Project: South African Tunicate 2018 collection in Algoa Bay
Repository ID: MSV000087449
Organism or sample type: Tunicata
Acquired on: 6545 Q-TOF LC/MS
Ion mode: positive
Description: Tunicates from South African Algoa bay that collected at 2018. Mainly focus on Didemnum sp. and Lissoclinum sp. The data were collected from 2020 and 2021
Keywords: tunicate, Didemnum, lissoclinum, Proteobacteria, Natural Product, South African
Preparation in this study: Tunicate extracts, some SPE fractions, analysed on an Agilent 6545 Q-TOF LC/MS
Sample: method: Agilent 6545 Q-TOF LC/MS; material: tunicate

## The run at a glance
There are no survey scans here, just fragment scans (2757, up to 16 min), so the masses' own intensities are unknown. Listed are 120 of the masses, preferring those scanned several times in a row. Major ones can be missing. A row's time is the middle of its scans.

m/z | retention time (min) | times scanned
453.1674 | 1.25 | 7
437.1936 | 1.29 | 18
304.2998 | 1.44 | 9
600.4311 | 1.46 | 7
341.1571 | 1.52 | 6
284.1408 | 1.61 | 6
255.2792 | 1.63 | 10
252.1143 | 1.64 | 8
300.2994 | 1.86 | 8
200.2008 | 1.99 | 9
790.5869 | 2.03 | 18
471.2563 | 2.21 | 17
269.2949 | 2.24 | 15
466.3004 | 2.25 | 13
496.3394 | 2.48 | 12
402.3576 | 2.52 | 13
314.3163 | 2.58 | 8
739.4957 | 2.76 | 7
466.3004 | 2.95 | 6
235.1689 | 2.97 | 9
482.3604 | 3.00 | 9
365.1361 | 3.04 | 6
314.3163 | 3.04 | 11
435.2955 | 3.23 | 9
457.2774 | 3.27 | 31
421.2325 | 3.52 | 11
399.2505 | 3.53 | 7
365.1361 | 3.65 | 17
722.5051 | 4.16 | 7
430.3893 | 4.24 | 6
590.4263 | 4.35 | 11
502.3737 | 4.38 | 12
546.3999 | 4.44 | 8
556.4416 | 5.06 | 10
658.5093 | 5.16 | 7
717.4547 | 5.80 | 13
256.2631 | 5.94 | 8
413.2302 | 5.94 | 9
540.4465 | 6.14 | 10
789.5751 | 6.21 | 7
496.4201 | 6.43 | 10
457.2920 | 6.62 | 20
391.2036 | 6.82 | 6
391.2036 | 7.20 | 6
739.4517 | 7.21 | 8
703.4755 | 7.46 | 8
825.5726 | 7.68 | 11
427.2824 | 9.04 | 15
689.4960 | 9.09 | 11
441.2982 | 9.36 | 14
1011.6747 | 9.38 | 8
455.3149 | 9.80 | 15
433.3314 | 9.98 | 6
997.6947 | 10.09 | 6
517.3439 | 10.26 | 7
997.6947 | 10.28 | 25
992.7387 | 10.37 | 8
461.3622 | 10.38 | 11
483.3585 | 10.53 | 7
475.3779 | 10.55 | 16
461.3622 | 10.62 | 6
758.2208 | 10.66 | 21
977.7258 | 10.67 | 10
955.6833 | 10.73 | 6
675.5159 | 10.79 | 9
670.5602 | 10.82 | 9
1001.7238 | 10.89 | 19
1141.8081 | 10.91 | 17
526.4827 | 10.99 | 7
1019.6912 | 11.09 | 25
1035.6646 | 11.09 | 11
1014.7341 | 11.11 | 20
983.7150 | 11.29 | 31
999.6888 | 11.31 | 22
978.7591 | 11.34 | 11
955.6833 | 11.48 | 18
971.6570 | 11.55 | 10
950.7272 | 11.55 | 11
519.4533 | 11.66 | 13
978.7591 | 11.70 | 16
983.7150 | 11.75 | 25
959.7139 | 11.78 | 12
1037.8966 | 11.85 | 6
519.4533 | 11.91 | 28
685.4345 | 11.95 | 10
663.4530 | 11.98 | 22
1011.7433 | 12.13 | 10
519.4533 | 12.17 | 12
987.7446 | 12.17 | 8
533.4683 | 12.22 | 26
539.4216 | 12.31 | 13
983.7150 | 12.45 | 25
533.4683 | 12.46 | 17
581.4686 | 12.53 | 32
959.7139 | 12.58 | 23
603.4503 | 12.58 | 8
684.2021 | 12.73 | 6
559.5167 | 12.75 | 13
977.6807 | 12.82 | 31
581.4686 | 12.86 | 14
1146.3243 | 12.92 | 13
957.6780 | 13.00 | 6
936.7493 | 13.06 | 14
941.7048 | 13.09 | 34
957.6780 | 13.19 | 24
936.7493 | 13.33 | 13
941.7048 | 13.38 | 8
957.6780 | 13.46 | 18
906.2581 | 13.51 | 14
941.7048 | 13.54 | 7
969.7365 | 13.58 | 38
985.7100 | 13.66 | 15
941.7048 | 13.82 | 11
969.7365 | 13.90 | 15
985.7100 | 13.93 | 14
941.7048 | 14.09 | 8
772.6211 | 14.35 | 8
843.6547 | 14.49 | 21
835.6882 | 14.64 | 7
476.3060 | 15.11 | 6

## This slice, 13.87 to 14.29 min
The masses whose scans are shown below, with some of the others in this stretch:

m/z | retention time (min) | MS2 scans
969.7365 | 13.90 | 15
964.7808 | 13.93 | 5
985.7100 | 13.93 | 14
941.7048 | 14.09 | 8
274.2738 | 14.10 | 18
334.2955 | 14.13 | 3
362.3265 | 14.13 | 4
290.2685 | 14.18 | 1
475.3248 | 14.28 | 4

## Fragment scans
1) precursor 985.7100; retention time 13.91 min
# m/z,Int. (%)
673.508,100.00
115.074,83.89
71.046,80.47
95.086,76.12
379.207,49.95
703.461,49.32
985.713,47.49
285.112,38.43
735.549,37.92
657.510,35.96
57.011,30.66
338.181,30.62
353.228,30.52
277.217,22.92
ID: Best ion formula, uncertain: C55H102O12P+. This scan alone may not settle the call.

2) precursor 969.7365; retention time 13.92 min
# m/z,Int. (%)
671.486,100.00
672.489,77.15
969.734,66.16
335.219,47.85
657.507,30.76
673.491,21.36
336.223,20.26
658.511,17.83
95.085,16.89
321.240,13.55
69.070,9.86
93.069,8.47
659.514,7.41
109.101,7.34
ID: Best ion formula, uncertain: C57H102NaO10+.
Peak assignments: 69.070 = C5H9+ | 93.069 = C7H9+ | 95.085 = C7H11+ | 109.101 = C8H13+ | 335.219 = C18H32NaO4+ | 658.511 = C39H71NaO6+• | 969.734 = C57H102NaO10+ precursor

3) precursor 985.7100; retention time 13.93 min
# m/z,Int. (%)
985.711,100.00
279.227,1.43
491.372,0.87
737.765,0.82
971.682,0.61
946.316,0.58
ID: Best ion formula, uncertain: C55H102O12P+. This scan alone may not settle the call.

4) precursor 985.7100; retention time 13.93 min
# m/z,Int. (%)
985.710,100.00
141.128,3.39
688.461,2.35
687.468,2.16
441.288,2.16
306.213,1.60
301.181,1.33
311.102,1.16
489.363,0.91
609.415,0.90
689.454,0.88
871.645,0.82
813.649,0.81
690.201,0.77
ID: Best ion formula, uncertain: C55H102O12P+. This scan alone may not settle the call.

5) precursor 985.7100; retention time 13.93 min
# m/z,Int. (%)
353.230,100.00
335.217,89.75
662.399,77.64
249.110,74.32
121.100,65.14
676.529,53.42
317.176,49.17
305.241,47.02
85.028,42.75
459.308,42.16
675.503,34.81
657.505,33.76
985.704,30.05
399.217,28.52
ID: Probably PI 46:2, C55H103O13P, as [M+H-H2O]+. This scan alone may not settle the call. (p = 0.72).
Peak assignments: 85.028 = C4H5O2+ | 121.100 = C9H13+ | 317.176 = C19H25O4+ | 353.230 = C20H33O5+ | 399.217 = C24H31O5+ | 459.308 = C21H48O8P+ | 676.529 = C41H72O7+• | 985.704 = C55H102O12P+ precursor

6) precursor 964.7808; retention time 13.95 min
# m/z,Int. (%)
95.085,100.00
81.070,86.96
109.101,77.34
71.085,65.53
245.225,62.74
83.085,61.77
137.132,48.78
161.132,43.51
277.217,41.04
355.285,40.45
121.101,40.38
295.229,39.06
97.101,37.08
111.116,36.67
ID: Best ion formula, uncertain: C57H106NO10+. (p = 0.56).
Peak assignments: 71.085 = C5H11+ | 81.070 = C6H9+ | 83.085 = C6H11+ | 95.085 = C7H11+ | 97.101 = C7H13+ | 109.101 = C8H13+ | 111.116 = C8H15+ | 121.101 = C9H13+ | 137.132 = C10H17+ | 161.132 = C12H17+ | 245.225 = C18H29+ | 277.217 = C18H29O2+ | 295.229 = C21H29N+• | 355.285 = C21H39O4+

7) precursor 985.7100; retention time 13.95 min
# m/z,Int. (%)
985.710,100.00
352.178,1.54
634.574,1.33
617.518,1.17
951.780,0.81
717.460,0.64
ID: Best ion formula, uncertain: C55H102O12P+. This scan alone may not settle the call.

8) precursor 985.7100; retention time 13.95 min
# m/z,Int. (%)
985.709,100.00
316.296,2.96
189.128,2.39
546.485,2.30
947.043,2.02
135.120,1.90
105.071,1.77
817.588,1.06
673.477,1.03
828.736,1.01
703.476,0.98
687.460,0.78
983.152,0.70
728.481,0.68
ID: A weak lead: PI O-46:4, C55H101O12P, [M+H]+. (p = 0.53).
Peak assignments: 105.071 = C8H9+ | 189.128 = C13H17O+ | 673.477 = C37H70O8P+ | 687.460 = C37H68O9P+ | 703.476 = C34H72O12P+ | 985.709 = C55H102O12P+ precursor

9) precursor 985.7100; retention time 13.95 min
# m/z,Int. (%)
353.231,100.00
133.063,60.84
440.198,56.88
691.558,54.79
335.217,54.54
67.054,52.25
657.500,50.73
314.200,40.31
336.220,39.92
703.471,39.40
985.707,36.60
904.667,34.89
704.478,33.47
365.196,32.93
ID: Best ion formula, uncertain: C55H102O12P+. This scan alone may not settle the call.

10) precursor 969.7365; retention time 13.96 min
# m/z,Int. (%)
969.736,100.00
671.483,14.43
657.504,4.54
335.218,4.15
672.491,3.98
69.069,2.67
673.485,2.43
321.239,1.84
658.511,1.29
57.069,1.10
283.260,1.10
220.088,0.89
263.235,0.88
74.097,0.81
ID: Best ion formula, uncertain: C57H102NaO10+.
Peak assignments: 57.069 = C4H9+ | 69.069 = C5H9+ | 321.239 = C18H34NaO3+ | 335.218 = C18H32NaO4+ | 657.504 = C39H70NaO6+ | 671.483 = C39H68NaO7+ | 672.491 = C39H69NaO7+• | 969.736 = C57H102NaO10+ precursor

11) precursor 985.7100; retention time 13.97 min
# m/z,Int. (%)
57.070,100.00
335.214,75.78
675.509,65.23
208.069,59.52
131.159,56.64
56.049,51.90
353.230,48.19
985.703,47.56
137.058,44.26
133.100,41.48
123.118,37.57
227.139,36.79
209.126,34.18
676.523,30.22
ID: By mass alone: 57.070 C4H9+, 56.049 C3H6N+.

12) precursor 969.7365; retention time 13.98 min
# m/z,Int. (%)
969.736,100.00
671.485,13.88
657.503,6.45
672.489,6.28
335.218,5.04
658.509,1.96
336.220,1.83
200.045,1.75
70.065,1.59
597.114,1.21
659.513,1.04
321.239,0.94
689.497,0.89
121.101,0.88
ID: By mass alone: 121.101 C9H13+, 70.065 C4H8N+.

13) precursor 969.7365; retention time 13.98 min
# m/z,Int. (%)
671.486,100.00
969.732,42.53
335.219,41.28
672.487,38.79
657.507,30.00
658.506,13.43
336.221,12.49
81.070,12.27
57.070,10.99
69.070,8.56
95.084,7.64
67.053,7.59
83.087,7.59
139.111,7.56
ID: Best ion formula, uncertain: C57H102NaO10+.
Peak assignments: 57.070 = C4H9+ | 67.053 = C5H7+ | 69.070 = C5H9+ | 81.070 = C6H9+ | 139.111 = C9H15O+ | 335.219 = C18H32NaO4+ | 969.732 = C57H102NaO10+ precursor

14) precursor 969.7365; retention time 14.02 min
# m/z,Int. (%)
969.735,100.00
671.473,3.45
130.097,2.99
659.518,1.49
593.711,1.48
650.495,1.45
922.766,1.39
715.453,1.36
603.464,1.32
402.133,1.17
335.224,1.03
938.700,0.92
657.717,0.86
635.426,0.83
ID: The ion is C57H102NaO10+. This scan alone may not settle the call.

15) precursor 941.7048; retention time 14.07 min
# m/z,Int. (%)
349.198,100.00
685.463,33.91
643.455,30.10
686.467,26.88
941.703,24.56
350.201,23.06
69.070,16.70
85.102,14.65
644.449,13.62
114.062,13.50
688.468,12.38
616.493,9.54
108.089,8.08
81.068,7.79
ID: By mass alone: 85.102 C6H13+, 69.070 C5H9+.

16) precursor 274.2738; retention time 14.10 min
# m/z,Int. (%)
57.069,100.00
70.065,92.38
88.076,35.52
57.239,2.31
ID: The ion is C16H36NO2+. (p = 0.99). Likely class: Organonitrogen compounds.
Chance of each structure: Lauryldiethanolamine, CCCCCCCCCCCCN(CCO)CCO as [M+H]+ 0.17 | 2-[2-ethyldecyl(2-hydroxyethyl)amino]ethanol, CCCCCCCCC(CC)CN(CCO)CCO as [M+H]+ 0.05 | Palmitic acid, CCCCCCCCCCCCCCCC(=O)O as [M+NH4]+ 0.04 | not listed 0.74
Peak assignments: 57.069 = C4H9+ | 70.065 = C4H8N+ | 88.076 = C4H10NO+

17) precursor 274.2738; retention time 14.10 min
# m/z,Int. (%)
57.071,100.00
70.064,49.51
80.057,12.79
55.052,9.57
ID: Tentatively Lauryldiethanolamine, CCCCCCCCCCCCN(CCO)CCO or a related isomer (C16H35NO2, [M+H]+). (p = 0.53).
Chance of each structure: Lauryldiethanolamine, CCCCCCCCCCCCN(CCO)CCO as [M+H]+ 0.49 | Octyl octanoate, CCCCCCCCOC(=O)CCCCCCC as [M+NH4]+ 0.05 | not listed 0.46
Peak assignments: 57.071 = C4H9+ | 70.064 = C4H8N+

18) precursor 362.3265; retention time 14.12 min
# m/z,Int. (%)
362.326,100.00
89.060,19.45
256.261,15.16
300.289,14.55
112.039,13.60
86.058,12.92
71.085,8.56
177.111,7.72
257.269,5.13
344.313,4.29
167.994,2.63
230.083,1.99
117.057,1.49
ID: The ion is C20H44NO4+.

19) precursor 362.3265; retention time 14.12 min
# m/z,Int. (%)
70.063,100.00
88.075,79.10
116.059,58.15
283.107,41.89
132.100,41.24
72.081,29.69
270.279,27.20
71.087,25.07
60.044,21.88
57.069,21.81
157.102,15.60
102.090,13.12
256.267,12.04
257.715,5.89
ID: The ion is C20H44NO4+.

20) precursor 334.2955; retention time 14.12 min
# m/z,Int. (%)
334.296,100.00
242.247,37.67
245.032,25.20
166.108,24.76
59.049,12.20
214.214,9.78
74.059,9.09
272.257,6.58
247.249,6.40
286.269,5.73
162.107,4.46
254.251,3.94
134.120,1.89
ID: The ion is C18H40NO4+. This scan alone may not settle the call.

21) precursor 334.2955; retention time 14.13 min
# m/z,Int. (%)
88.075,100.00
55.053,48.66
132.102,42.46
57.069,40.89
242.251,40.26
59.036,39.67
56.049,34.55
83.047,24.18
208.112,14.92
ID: Best ion formula, uncertain: C18H40NO4+. (p = 0.76).
Chance of each structure for C18H39NO4 [M+H]+: 12-[2-[bis(2-hydroxyethyl)amino]ethoxy]dodecan-1-ol, OCCCCCCCCCCCCOCCN(CCO)CCO 0.18 | not listed 0.82
Peak assignments: 56.049 = C3H6N+ | 88.075 = C4H10NO+ | 132.102 = C6H14NO2+

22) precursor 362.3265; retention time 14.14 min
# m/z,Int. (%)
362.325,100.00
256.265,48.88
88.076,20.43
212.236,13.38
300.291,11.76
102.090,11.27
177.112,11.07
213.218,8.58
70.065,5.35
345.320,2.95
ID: C20H44NO4+; most likely C20H43NO4 as [M+H]+. No structure assigned.

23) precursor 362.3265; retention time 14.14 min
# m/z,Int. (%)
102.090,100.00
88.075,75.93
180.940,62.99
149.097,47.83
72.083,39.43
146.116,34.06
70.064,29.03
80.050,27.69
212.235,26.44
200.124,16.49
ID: Best ion formula, uncertain: C20H44NO4+.

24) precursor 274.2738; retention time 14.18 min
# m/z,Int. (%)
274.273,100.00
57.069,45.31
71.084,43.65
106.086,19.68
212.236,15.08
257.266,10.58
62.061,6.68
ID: The ion is C16H36NO2+. (p = 1.00).
Peak assignments: 57.069 = C4H9+ | 106.086 = C4H12NO2+ | 212.236 = C14H30N+ (loss of C2H6O2) | 274.273 = C16H36NO2+ precursor

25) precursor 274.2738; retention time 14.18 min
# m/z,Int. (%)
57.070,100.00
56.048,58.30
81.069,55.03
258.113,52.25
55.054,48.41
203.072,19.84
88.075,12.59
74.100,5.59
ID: The ion is C16H36NO2+. (p = 0.99).
Peak assignments: 55.054 = C4H7+ | 57.070 = C4H9+ | 81.069 = C6H9+ | 88.075 = C4H10NO+

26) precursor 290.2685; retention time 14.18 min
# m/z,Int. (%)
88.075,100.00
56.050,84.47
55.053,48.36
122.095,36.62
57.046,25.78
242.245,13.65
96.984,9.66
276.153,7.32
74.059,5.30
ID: Best ion formula, uncertain: C16H36NO3+. (p = 0.88).
Peak assignments: 56.050 = C3H6N+ | 88.075 = C4H10NO+ | 122.095 = C8H12N+

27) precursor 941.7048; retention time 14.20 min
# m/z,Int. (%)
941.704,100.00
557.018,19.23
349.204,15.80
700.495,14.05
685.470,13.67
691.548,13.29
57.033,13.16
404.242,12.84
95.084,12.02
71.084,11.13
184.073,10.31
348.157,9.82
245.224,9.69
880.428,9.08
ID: Unknown.

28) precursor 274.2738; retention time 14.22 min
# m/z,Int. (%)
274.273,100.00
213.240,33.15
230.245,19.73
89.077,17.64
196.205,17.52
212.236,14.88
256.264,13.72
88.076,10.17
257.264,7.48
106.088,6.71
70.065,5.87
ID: The ion is C16H36NO2+.

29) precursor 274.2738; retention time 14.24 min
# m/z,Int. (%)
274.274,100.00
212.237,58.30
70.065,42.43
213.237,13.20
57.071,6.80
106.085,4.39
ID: Tentatively Lauryldiethanolamine, CCCCCCCCCCCCN(CCO)CCO or a related isomer (C16H35NO2, [M+H]+). (p = 0.53).
Chance of each structure: Lauryldiethanolamine, CCCCCCCCCCCCN(CCO)CCO as [M+H]+ 0.48 | Ethyl myristate, CCCCCCCCCCCCCC(=O)OCC as [M+NH4]+ 0.11 | not listed 0.41
Peak assignments: 70.065 = C4H8N+ | 212.237 = C14H30N+ (loss of C2H6O2) | 274.274 = C16H36NO2+ precursor

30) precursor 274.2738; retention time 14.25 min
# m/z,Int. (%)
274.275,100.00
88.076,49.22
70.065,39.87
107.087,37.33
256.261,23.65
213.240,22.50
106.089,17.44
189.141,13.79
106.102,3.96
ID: The ion is C16H36NO2+.

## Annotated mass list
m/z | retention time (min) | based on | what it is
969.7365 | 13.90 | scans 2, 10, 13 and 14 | tentatively C57H102NaO10+
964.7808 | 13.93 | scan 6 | tentatively C57H106NO10+
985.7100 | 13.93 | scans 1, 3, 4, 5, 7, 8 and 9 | likely PI 46:2, C55H103O13P [M+H-H2O]+
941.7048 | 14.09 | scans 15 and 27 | unknown
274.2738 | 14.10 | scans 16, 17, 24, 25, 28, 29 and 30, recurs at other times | tentatively Lauryldiethanolamine or an isomer, C16H35NO2 [M+H]+, usually a lab contaminant (perhaps background, or a peak's tail)
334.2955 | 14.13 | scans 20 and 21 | probably C18H40NO4+
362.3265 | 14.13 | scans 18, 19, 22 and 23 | probably C20H43NO4 [M+H]+
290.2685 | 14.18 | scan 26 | tentatively C16H36NO3+
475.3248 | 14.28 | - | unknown